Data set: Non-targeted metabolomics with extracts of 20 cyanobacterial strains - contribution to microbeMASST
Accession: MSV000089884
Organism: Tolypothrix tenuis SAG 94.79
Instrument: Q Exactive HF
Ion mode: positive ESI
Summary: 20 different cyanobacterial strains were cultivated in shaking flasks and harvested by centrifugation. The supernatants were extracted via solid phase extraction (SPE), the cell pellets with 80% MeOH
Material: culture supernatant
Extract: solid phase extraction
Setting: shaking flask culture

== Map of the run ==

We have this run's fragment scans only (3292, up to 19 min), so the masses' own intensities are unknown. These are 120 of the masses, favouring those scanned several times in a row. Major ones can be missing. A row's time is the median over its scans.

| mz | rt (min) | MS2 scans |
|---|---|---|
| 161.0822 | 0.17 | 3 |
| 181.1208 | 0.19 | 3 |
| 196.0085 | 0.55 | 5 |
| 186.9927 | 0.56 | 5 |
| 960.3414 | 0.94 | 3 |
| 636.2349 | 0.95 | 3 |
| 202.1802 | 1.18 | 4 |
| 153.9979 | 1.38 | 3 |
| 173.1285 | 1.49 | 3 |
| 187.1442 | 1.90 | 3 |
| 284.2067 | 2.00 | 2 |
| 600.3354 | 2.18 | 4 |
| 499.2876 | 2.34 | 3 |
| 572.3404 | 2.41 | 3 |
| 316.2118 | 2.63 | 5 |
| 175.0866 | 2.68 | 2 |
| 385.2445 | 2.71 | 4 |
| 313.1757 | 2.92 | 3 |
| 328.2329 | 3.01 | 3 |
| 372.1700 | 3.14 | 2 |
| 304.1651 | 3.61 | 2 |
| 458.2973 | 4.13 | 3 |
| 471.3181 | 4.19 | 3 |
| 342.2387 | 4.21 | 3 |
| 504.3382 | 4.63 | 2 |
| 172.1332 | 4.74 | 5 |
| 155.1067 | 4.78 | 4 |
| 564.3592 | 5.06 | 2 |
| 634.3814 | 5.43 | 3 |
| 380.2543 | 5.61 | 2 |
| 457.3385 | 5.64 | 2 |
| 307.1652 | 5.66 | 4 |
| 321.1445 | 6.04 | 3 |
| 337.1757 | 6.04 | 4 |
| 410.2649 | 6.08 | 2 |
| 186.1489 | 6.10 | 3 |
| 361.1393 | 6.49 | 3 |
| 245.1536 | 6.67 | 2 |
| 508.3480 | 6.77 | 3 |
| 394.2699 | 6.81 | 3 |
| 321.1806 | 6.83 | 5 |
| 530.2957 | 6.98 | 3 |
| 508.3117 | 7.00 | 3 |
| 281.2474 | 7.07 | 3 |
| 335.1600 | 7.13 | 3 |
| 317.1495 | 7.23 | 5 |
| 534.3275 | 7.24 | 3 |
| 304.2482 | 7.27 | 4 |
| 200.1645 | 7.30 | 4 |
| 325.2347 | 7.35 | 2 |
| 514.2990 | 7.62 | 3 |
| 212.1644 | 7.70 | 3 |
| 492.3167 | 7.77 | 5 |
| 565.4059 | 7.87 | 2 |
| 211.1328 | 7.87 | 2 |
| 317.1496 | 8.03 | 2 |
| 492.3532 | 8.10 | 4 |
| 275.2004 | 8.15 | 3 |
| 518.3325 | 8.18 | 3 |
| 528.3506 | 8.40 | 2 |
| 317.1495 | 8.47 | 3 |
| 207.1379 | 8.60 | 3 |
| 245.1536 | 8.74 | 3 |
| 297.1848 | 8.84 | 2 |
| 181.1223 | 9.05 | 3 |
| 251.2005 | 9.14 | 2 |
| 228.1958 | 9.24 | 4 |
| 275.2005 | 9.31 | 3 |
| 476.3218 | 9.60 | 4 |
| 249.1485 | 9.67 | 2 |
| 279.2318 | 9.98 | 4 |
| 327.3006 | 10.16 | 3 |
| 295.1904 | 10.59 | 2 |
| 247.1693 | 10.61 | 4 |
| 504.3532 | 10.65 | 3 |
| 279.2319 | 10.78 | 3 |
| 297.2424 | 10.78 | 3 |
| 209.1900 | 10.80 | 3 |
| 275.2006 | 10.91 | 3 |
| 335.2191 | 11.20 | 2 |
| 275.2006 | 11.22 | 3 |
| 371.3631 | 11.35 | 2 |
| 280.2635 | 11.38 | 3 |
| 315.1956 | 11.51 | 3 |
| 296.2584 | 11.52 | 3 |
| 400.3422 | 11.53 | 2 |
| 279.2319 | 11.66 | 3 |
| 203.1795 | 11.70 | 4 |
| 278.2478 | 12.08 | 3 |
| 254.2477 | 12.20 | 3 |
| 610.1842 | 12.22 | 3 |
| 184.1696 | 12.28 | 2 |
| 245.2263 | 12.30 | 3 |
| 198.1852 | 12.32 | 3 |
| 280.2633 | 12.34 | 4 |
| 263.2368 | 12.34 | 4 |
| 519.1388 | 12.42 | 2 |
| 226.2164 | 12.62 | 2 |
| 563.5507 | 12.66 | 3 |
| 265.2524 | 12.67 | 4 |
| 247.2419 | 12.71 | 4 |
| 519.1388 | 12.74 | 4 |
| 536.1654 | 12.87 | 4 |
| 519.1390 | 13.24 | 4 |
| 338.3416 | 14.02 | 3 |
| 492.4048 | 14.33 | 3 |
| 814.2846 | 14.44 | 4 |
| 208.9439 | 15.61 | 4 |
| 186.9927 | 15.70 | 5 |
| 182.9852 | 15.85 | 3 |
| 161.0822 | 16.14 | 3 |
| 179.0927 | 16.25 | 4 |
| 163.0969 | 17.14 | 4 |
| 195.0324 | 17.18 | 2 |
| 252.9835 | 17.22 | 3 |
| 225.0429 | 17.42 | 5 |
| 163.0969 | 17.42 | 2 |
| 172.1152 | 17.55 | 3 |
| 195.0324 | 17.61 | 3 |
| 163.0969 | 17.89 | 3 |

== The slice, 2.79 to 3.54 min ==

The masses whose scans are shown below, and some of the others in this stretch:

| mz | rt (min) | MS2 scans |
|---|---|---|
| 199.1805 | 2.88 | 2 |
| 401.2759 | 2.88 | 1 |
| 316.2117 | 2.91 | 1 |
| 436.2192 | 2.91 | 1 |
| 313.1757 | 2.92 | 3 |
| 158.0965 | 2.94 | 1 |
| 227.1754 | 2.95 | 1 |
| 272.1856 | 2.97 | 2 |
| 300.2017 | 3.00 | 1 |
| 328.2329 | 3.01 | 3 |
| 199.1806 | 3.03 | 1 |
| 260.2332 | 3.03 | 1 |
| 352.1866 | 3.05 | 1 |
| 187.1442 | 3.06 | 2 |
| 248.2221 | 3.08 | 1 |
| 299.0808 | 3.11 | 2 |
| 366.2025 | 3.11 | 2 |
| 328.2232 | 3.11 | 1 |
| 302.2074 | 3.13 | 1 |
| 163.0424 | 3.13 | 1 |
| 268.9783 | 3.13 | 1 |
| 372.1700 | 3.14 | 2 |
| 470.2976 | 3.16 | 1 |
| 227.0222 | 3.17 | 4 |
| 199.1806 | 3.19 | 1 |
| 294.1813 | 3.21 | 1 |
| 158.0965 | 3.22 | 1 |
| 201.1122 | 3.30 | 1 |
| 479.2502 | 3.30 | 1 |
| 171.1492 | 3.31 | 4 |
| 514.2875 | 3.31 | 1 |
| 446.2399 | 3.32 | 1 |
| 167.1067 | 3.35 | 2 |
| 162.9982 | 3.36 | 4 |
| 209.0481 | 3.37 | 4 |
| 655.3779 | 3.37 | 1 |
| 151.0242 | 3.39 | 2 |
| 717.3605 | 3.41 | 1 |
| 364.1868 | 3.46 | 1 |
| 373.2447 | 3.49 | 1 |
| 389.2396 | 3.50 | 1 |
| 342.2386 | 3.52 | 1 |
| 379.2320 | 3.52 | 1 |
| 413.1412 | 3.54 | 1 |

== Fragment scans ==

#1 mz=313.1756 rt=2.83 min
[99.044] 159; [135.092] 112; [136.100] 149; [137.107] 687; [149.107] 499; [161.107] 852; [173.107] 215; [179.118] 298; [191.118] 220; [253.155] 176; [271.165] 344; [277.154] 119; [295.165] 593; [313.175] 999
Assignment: Likely formula C15H24N2O5 ([M+H]+, ion C15H25N2O5+). Class: Benzene and substituted derivatives.
Structure candidates for C15H24N2O5 [M+H]+, most likely first:
CC(=O)Nc1cc(C)c(C)cc1NCC(O)C(O)C(O)CO (in silico): 0.21
not listed: 0.79
Annotated peaks:
313.175 C15H25N2O5+ (precursor)
295.165 C15H23N2O4+ loss of H2O
277.154 C15H21N2O3+ loss of 2 H2O
271.165 C13H23N2O4+ loss of C2H2O
253.155 C13H21N2O3+ loss of C2H4O2
191.118 C11H15N2O+ loss of C4H10O4
179.118 C10H15N2O+ loss of C5H10O4
161.107 C10H13N2+ loss of C5H12O5
149.107 C9H13N2+ loss of C6H12O5
137.107 C8H13N2+ loss of C7H12O5
136.100 C8H12N2+•
135.092 C8H11N2+ loss of C7H14O5
99.044 C5H7O2+

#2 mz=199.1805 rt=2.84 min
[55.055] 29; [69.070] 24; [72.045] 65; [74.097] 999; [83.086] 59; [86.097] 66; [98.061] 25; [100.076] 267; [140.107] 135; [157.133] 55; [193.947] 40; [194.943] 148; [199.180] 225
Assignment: Likely formula C11H22N2O ([M+H]+, ion C11H23N2O+). Class: Organic carbonic acids and derivatives.
Structure candidates for C11H22N2O [M+H]+, most likely first:
3-cyclohexyl-1,1-diethylurea, CCN(CC)C(=O)NC1CCCCC1: 0.20
not listed: 0.80
Annotated peaks:
199.180 C11H23N2O+ (precursor)
157.133 C8H17N2O+ loss of C3H6
140.107 C8H14NO+ loss of C3H9N
100.076 C5H10NO+ loss of C6H13N
86.097 C5H12N+ loss of C6H11NO
83.086 C6H11+ loss of C5H12N2O
74.097 C4H12N+ loss of C7H11NO
72.045 C3H6NO+ loss of C8H17N

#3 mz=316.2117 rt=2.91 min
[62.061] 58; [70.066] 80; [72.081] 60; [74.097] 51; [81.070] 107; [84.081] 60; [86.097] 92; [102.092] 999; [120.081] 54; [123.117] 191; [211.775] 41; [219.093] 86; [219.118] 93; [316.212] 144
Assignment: Likely formula C16H29NO5 ([M+H]+, ion C16H30NO5+). Class: Fatty Acyls.
Structure candidates for C16H29NO5 [M+H]+, most likely first:
COC(=O)CCC(=O)OCCN1C(C)(C)CC(O)CC1(C)C: 0.10
CC1(C)CC(OC(=O)CCCC(=O)O)CC(C)(C)N1CCO (in silico): 0.04
COC(=O)CCC(=O)OC1CC(C)(C)N(CCO)C(C)(C)C1 (in silico): 0.04
not listed: 0.82
Annotated peaks:
316.212 C16H30NO5+ (precursor)
123.117 C9H15+ loss of C7H15NO5
120.081 C8H10N+
102.092 C5H12NO+
86.097 C5H12N+
84.081 C5H10N+
81.070 C6H9+
74.097 C4H12N+
72.081 C4H10N+
70.066 C4H8N+
62.061 C2H8NO+

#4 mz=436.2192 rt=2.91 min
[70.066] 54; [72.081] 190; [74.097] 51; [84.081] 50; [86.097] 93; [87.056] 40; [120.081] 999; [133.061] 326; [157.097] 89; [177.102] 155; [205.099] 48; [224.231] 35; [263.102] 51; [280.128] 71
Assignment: Likely formula C20H29N5O6 ([M+H]+, ion C20H30N5O6+).
Annotated peaks:
205.099 C11H13N2O2+
177.102 C10H13N2O+
157.097 C7H13N2O2+
133.061 C4H9N2O3+
120.081 C8H10N+
86.097 C5H12N+
84.081 C5H10N+
74.097 C4H12N+
72.081 C4H10N+
70.066 C4H8N+

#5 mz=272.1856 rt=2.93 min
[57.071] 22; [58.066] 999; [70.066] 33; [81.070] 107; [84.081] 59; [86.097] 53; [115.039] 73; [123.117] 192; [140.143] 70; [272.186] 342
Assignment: Likely formula C14H25NO4 ([M+H]+, ion C14H26NO4+). Class: Fatty Acyls.
Structure candidates for C14H25NO4 [M+H]+, most likely first:
COC(=O)CCC(=O)OC1CC(C)(C)NC(C)(C)C1: 0.25
CC1(C)CC(OC(=O)CCCC(=O)O)CC(C)(C)N1: 0.23
CC(CC(=O)OC1CC(C)(C)NC(C)(C)C1)C(=O)O: 0.04
not listed: 0.48
Annotated peaks:
272.186 C14H26NO4+ (precursor)
140.143 C9H18N+ loss of C5H8O4
123.117 C9H15+ loss of C5H11NO4
115.039 C5H7O3+ loss of C9H19NO
86.097 C5H12N+ loss of C9H14O4
84.081 C5H10N+ loss of C9H16O4
81.070 C6H9+ loss of C8H17NO4
58.066 C3H8N+

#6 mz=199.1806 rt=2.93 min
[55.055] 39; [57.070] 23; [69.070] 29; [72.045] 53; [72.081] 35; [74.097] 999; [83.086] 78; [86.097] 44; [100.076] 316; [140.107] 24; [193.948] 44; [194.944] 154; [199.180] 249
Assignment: Likely formula C11H22N2O ([M+H]+, ion C11H23N2O+). Class: Organic carbonic acids and derivatives.
Structure candidates for C11H22N2O [M+H]+, most likely first:
3-cyclohexyl-1,1-diethylurea, CCN(CC)C(=O)NC1CCCCC1: 0.20
not listed: 0.80
Annotated peaks:
199.180 C11H23N2O+ (precursor)
100.076 C5H10NO+ loss of C6H13N
86.097 C5H12N+ loss of C6H11NO
83.086 C6H11+ loss of C5H12N2O
74.097 C4H12N+ loss of C7H11NO
72.045 C3H6NO+ loss of C8H17N

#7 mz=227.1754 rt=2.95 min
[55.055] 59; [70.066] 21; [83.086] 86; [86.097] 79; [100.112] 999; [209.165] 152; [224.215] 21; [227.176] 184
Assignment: [M+H]+ of C12H22N2O2; best candidate, uncertain: 1,8-diazacyclotetradecane-2,7-dione, O=C1CCCCC(=O)NCCCCCCN1.
Structure candidates for C12H22N2O2 [M+H]+, most likely first:
1,8-diazacyclotetradecane-2,7-dione, O=C1CCCCC(=O)NCCCCCCN1: 0.63
not listed: 0.37
Annotated peaks:
227.176 C12H23N2O2+ (precursor)
209.165 C12H21N2O+ loss of H2O
100.112 C6H14N+ loss of C6H9NO2
86.097 C5H12N+ loss of C7H11NO2
83.086 C6H11+ loss of C6H12N2O2
55.055 C4H7+ loss of C8H16N2O2

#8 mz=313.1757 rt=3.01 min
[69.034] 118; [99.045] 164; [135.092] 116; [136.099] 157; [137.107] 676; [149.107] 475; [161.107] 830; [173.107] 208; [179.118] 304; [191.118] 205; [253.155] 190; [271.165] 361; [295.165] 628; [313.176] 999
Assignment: Likely formula C15H24N2O5 ([M+H]+, ion C15H25N2O5+). Class: Benzene and substituted derivatives.
Structure candidates for C15H24N2O5 [M+H]+, most likely first:
CC(=O)Nc1cc(C)c(C)cc1NCC(O)C(O)C(O)CO (in silico): 0.21
not listed: 0.79
Annotated peaks:
313.176 C15H25N2O5+ (precursor)
295.165 C15H23N2O4+ loss of H2O
271.165 C13H23N2O4+ loss of C2H2O
253.155 C13H21N2O3+ loss of C2H4O2
191.118 C11H15N2O+ loss of C4H10O4
179.118 C10H15N2O+ loss of C5H10O4
161.107 C10H13N2+ loss of C5H12O5
149.107 C9H13N2+ loss of C6H12O5
137.107 C8H13N2+ loss of C7H12O5
136.099 C8H12N2+•
135.092 C8H11N2+ loss of C7H14O5
99.045 C5H7O2+
69.034 C4H5O+

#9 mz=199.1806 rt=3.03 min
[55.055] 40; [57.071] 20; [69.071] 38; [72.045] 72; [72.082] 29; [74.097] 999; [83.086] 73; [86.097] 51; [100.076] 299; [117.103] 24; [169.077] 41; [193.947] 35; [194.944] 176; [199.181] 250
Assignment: Likely formula C11H22N2O ([M+H]+, ion C11H23N2O+). Class: Organic carbonic acids and derivatives.
Structure candidates for C11H22N2O [M+H]+, most likely first:
3-cyclohexyl-1,1-diethylurea, CCN(CC)C(=O)NC1CCCCC1: 0.20
not listed: 0.80
Annotated peaks:
199.181 C11H23N2O+ (precursor)
100.076 C5H10NO+ loss of C6H13N
86.097 C5H12N+ loss of C6H11NO
83.086 C6H11+ loss of C5H12N2O
74.097 C4H12N+ loss of C7H11NO
72.045 C3H6NO+ loss of C8H17N

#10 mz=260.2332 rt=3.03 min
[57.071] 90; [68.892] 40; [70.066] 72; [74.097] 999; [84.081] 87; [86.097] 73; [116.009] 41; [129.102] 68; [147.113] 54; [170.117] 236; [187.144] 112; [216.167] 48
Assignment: Fragments with one fitting formula: 147.113 C6H15N2O2+, 129.102 C6H13N2O+, 86.097 C5H12N+, 84.081 C5H10N+, 74.097 C4H12N+. Tentative formulas, best first: C13H30N3O2+, score 0.26.

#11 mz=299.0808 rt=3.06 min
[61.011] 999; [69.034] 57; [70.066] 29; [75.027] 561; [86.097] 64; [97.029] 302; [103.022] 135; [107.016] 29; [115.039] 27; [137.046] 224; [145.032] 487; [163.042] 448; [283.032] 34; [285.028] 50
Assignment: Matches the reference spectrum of 5'-Methylthioinosine. Formula C11H14N4O4S, ion [M+H]+, structure C(SC)C1OC(n2cnc3c(=O)nc[nH]c32)C(O)C1O. (Nucleosides, nucleotides, and analogues > 5-deoxyribonucleosides).
Annotated peaks:
163.042 C6H11O3S+ loss of C5H4N4O
145.032 C6H9O2S+ loss of C5H6N4O2
137.046 C5H5N4O+ loss of C6H10O3S
115.039 C5H7O3+ loss of C6H8N4OS
107.016 C3H7O2S+ loss of C8H8N4O2
103.022 C4H7OS+ loss of C7H8N4O3
97.029 C5H5O2+
75.027 C3H7S+
69.034 C4H5O+
61.011 C2H5S+

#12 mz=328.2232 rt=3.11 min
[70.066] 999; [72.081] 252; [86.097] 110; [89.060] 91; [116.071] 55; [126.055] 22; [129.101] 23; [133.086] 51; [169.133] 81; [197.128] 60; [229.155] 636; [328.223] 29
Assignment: [M+H]+ of C16H29N3O4; a weak lead is Diprotin B, CC(C)CC(NC(=O)C1CCCN1C(=O)C(N)C(C)C)C(=O)O or something close to it. Class: Carboxylic acids and derivatives.
Structure candidates for C16H29N3O4 [M+H]+, most likely first:
Diprotin B, CC(C)CC(NC(=O)C1CCCN1C(=O)C(N)C(C)C)C(=O)O: 0.30
CCC(C)C(NC(=O)C1CCCN1C(=O)C(N)C(C)C)C(=O)O: 0.11
not listed: 0.59
Annotated peaks:
328.223 C16H30N3O4+ (precursor)
229.155 C11H21N2O3+ loss of C5H9NO
169.133 C9H17N2O+ loss of C7H13NO3
116.071 C5H10NO2+
86.097 C5H12N+
72.081 C4H10N+
70.066 C4H8N+

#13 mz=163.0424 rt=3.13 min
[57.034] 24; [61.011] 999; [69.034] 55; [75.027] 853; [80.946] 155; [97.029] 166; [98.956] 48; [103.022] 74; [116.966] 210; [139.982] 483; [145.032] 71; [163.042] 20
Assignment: [M+H]+ of C6H10O3S; best candidate, uncertain: 5-methylsulfanyl-3-oxopentanoic acid, CSCCC(=O)CC(=O)O.
Structure candidates for C6H10O3S [M+H]+, most likely first:
5-methylsulfanyl-3-oxopentanoic acid, CSCCC(=O)CC(=O)O: 0.54
not listed: 0.46
Annotated peaks:
163.042 C6H11O3S+ (precursor)
145.032 C6H9O2S+ loss of H2O
103.022 C4H7OS+ loss of C2H4O2
97.029 C5H5O2+
75.027 C3H7S+ loss of C3H4O3
69.034 C4H5O+ loss of C2H6O2S
61.011 C2H5S+ loss of C4H6O3

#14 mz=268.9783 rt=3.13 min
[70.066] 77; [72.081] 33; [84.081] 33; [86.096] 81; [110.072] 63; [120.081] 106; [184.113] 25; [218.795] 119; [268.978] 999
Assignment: No confident match or formula.

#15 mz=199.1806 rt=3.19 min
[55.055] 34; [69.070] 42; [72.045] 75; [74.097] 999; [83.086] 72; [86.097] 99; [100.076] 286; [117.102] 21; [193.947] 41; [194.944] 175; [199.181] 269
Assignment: Ion formula C11H23N2O+; adduct and structure open. Class: Organic carbonic acids and derivatives.
Annotated peaks:
199.181 C11H23N2O+ (precursor)
100.076 C5H10NO+ loss of C6H13N
86.097 C5H12N+ loss of C6H11NO
83.086 C6H11+ loss of C5H12N2O
74.097 C4H12N+ loss of C7H11NO
72.045 C3H6NO+ loss of C8H17N
69.070 C5H9+ loss of C6H14N2O

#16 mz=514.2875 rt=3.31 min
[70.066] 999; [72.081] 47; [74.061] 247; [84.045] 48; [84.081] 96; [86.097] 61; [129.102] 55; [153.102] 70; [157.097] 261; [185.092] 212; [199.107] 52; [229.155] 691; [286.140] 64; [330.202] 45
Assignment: Likely formula C23H39N5O8 ([M+H]+, ion C23H40N5O8+).
Annotated peaks:
286.140 C12H20N3O5+
229.155 C11H21N2O3+
185.092 C8H13N2O3+
157.097 C7H13N2O2+
153.102 C8H13N2O+
129.102 C6H13N2O+
86.097 C5H12N+
84.081 C5H10N+
84.045 C4H6NO+
74.061 C3H8NO+
72.081 C4H10N+
70.066 C4H8N+

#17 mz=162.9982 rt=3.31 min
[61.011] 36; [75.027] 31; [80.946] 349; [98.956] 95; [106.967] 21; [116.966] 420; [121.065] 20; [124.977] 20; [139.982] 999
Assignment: Likely inorganic or metal-containing ion.

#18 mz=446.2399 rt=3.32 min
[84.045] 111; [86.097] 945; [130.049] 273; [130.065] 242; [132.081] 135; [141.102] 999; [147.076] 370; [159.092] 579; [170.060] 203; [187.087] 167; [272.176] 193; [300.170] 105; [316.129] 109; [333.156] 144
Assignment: [M+H]+ of C22H31N5O5; a weak lead is CC(C)CC(N)C(=O)NC(Cc1c[nH]c2ccccc12)C(=O)NC(CCC(N)=O)C(=O)O or something close to it. Class: Polypeptides.
Structure candidates for C22H31N5O5 [M+H]+, most likely first:
CC(C)CC(N)C(=O)NC(Cc1c[nH]c2ccccc12)C(=O)NC(CCC(N)=O)C(=O)O: 0.17
not listed: 0.83
Annotated peaks:
333.156 C16H21N4O4+ loss of C6H11NO
316.129 C16H18N3O4+ loss of C6H14N2O
300.170 C17H22N3O2+ loss of C5H10N2O3
272.176 C16H22N3O+ loss of C6H10N2O4
187.087 C11H11N2O+
170.060 C11H8NO+
159.092 C10H11N2+
147.076 C5H11N2O3+
141.102 C7H13N2O+
132.081 C9H10N+
130.065 C9H8N+
130.049 C5H8NO3+
86.097 C5H12N+
84.045 C4H6NO+

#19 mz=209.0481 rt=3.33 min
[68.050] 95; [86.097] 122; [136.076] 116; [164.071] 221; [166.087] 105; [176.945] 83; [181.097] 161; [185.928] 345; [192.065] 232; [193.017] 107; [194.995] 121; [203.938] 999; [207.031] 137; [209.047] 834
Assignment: Likely inorganic or metal-containing ion. A better scan would help confirm this.

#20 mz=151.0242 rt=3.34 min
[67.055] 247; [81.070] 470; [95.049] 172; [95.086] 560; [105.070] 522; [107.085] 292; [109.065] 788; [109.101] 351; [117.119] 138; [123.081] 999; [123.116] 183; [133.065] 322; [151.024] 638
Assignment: Unassigned.

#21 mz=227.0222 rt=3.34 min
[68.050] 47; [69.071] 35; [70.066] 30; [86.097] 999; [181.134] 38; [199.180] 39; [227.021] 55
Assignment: Likely inorganic or metal-containing ion. A better scan would help confirm this.

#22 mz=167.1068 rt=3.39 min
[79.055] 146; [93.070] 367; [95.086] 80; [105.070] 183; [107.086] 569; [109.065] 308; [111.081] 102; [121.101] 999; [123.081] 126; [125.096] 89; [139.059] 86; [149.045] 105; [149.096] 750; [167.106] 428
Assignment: Likely formula C10H14O2 ([M+H]+, ion C10H15O2+).
Annotated peaks:
167.106 C10H15O2+ (precursor)
149.096 C10H13O+ loss of H2O
125.096 C8H13O+ loss of C2H2O
123.081 C8H11O+ loss of C2H4O
121.101 C9H13+ loss of CH2O2
111.081 C7H11O+ loss of C3H4O
109.065 C7H9O+ loss of C3H6O
107.086 C8H11+ loss of C2H4O2
105.070 C8H9+ loss of C2H6O2
95.086 C7H11+ loss of C3H4O2
93.070 C7H9+ loss of C3H6O2
79.055 C6H7+ loss of C4H8O2

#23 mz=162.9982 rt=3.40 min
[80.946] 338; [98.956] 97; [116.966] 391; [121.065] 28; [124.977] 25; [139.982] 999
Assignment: Likely inorganic or metal-containing ion.

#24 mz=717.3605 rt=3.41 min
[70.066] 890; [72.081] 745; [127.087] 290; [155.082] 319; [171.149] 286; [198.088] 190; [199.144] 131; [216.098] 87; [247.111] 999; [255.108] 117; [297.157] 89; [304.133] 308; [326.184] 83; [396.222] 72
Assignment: Fragments with one fitting formula: 171.149 C9H19N2O+, 155.082 C7H11N2O2+, 127.087 C6H11N2O+, 72.081 C4H10N+.

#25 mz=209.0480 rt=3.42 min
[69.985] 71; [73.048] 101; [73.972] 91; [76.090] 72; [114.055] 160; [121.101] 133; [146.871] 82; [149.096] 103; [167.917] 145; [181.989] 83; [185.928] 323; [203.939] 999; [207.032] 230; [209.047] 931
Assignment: Likely inorganic or metal-containing ion.

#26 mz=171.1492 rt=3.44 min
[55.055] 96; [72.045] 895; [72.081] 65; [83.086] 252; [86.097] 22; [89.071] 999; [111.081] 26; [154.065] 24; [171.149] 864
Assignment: Likely formula C9H18N2O ([M+H]+, ion C9H19N2O+).
Structure candidates for C9H18N2O [M+H]+, most likely first:
3-Cyclohexyl-1,1-dimethylurea, CN(C)C(=O)NC1CCCCC1: 0.28
not listed: 0.72
Annotated peaks:
171.149 C9H19N2O+ (precursor)
89.071 C3H9N2O+ loss of C6H10
83.086 C6H11+ loss of C3H8N2O
72.081 C4H10N+ loss of C5H9NO
72.045 C3H6NO+ loss of C6H13N
55.055 C4H7+ loss of C5H12N2O

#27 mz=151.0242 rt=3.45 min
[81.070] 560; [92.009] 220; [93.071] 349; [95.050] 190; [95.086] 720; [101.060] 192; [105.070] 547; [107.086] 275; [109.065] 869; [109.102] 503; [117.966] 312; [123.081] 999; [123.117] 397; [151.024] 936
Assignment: Unknown.

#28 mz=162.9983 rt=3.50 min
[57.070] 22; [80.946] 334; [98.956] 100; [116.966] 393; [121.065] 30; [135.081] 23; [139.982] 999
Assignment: Likely inorganic or metal-containing ion.

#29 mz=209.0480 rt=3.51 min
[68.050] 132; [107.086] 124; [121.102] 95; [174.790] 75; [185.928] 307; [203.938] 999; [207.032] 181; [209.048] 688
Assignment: Likely inorganic or metal-containing ion.

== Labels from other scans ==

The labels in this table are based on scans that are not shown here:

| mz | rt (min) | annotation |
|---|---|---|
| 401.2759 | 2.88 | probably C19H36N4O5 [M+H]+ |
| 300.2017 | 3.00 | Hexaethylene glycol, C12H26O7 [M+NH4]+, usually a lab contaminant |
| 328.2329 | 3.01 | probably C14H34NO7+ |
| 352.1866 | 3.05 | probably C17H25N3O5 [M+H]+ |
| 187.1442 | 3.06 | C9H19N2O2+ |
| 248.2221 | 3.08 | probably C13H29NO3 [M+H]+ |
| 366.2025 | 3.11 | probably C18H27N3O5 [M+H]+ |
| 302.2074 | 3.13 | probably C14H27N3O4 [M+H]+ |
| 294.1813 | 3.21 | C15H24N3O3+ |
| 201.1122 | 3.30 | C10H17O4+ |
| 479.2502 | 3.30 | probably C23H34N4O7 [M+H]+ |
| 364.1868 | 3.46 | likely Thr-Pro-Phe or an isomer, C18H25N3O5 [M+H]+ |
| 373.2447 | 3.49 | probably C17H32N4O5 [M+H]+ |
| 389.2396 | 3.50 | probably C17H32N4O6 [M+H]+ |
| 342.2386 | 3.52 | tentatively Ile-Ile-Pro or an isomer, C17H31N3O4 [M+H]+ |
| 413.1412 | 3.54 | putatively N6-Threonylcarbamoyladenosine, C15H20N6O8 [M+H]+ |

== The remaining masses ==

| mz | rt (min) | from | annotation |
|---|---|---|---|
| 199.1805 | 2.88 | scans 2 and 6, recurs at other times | probably C11H22N2O [M+H]+ (perhaps background, or a peak's tail) |
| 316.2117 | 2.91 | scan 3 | probably C16H29NO5 [M+H]+ |
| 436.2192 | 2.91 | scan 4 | probably C20H29N5O6 [M+H]+ |
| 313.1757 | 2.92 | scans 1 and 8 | probably C15H24N2O5 [M+H]+ |
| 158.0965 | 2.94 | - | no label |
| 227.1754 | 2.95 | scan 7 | tentatively 1,8-diazacyclotetradecane-2,7-dione, C12H22N2O2 [M+H]+, usually a lab contaminant |
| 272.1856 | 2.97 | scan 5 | probably C14H25NO4 [M+H]+ |
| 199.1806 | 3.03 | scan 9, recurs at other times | probably C11H22N2O [M+H]+ (perhaps background, or a peak's tail) |
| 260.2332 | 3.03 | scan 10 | no label |
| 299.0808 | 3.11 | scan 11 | putatively 5'-Methylthioinosine, C11H14N4O4S [M+H]+ |
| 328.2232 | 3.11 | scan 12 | tentatively Diprotin B or an isomer, C16H29N3O4 [M+H]+ |
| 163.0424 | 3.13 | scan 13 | tentatively 5-methylsulfanyl-3-oxopentanoic acid, C6H10O3S [M+H]+ |
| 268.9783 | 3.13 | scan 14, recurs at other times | no label (perhaps background, or a peak's tail) |
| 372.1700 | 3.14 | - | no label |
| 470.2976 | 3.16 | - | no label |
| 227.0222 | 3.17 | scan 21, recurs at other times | probably an inorganic or metal-containing ion (perhaps background, or a peak's tail) |
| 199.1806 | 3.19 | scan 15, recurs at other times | C11H23N2O+ (perhaps background, or a peak's tail) |
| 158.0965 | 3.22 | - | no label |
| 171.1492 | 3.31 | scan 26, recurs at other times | probably C9H18N2O [M+H]+ (perhaps background, or a peak's tail) |
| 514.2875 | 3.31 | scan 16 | probably C23H39N5O8 [M+H]+ |
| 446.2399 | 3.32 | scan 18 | tentatively CC(C)CC(N)C(=O)NC(Cc1c[nH]c2ccccc12)C(=O)NC(CCC(N)=O)C(=O)O or an isomer, C22H31N5O5 [M+H]+ |
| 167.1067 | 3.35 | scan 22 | probably C10H14O2 [M+H]+ |
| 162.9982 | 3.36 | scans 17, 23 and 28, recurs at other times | probably an inorganic or metal-containing ion (perhaps background, or a peak's tail) |
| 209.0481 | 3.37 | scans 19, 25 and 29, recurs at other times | probably an inorganic or metal-containing ion (perhaps background, or a peak's tail) |
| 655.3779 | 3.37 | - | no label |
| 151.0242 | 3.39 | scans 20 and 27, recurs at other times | no label (perhaps background, or a peak's tail) |
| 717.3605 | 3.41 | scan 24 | no label |
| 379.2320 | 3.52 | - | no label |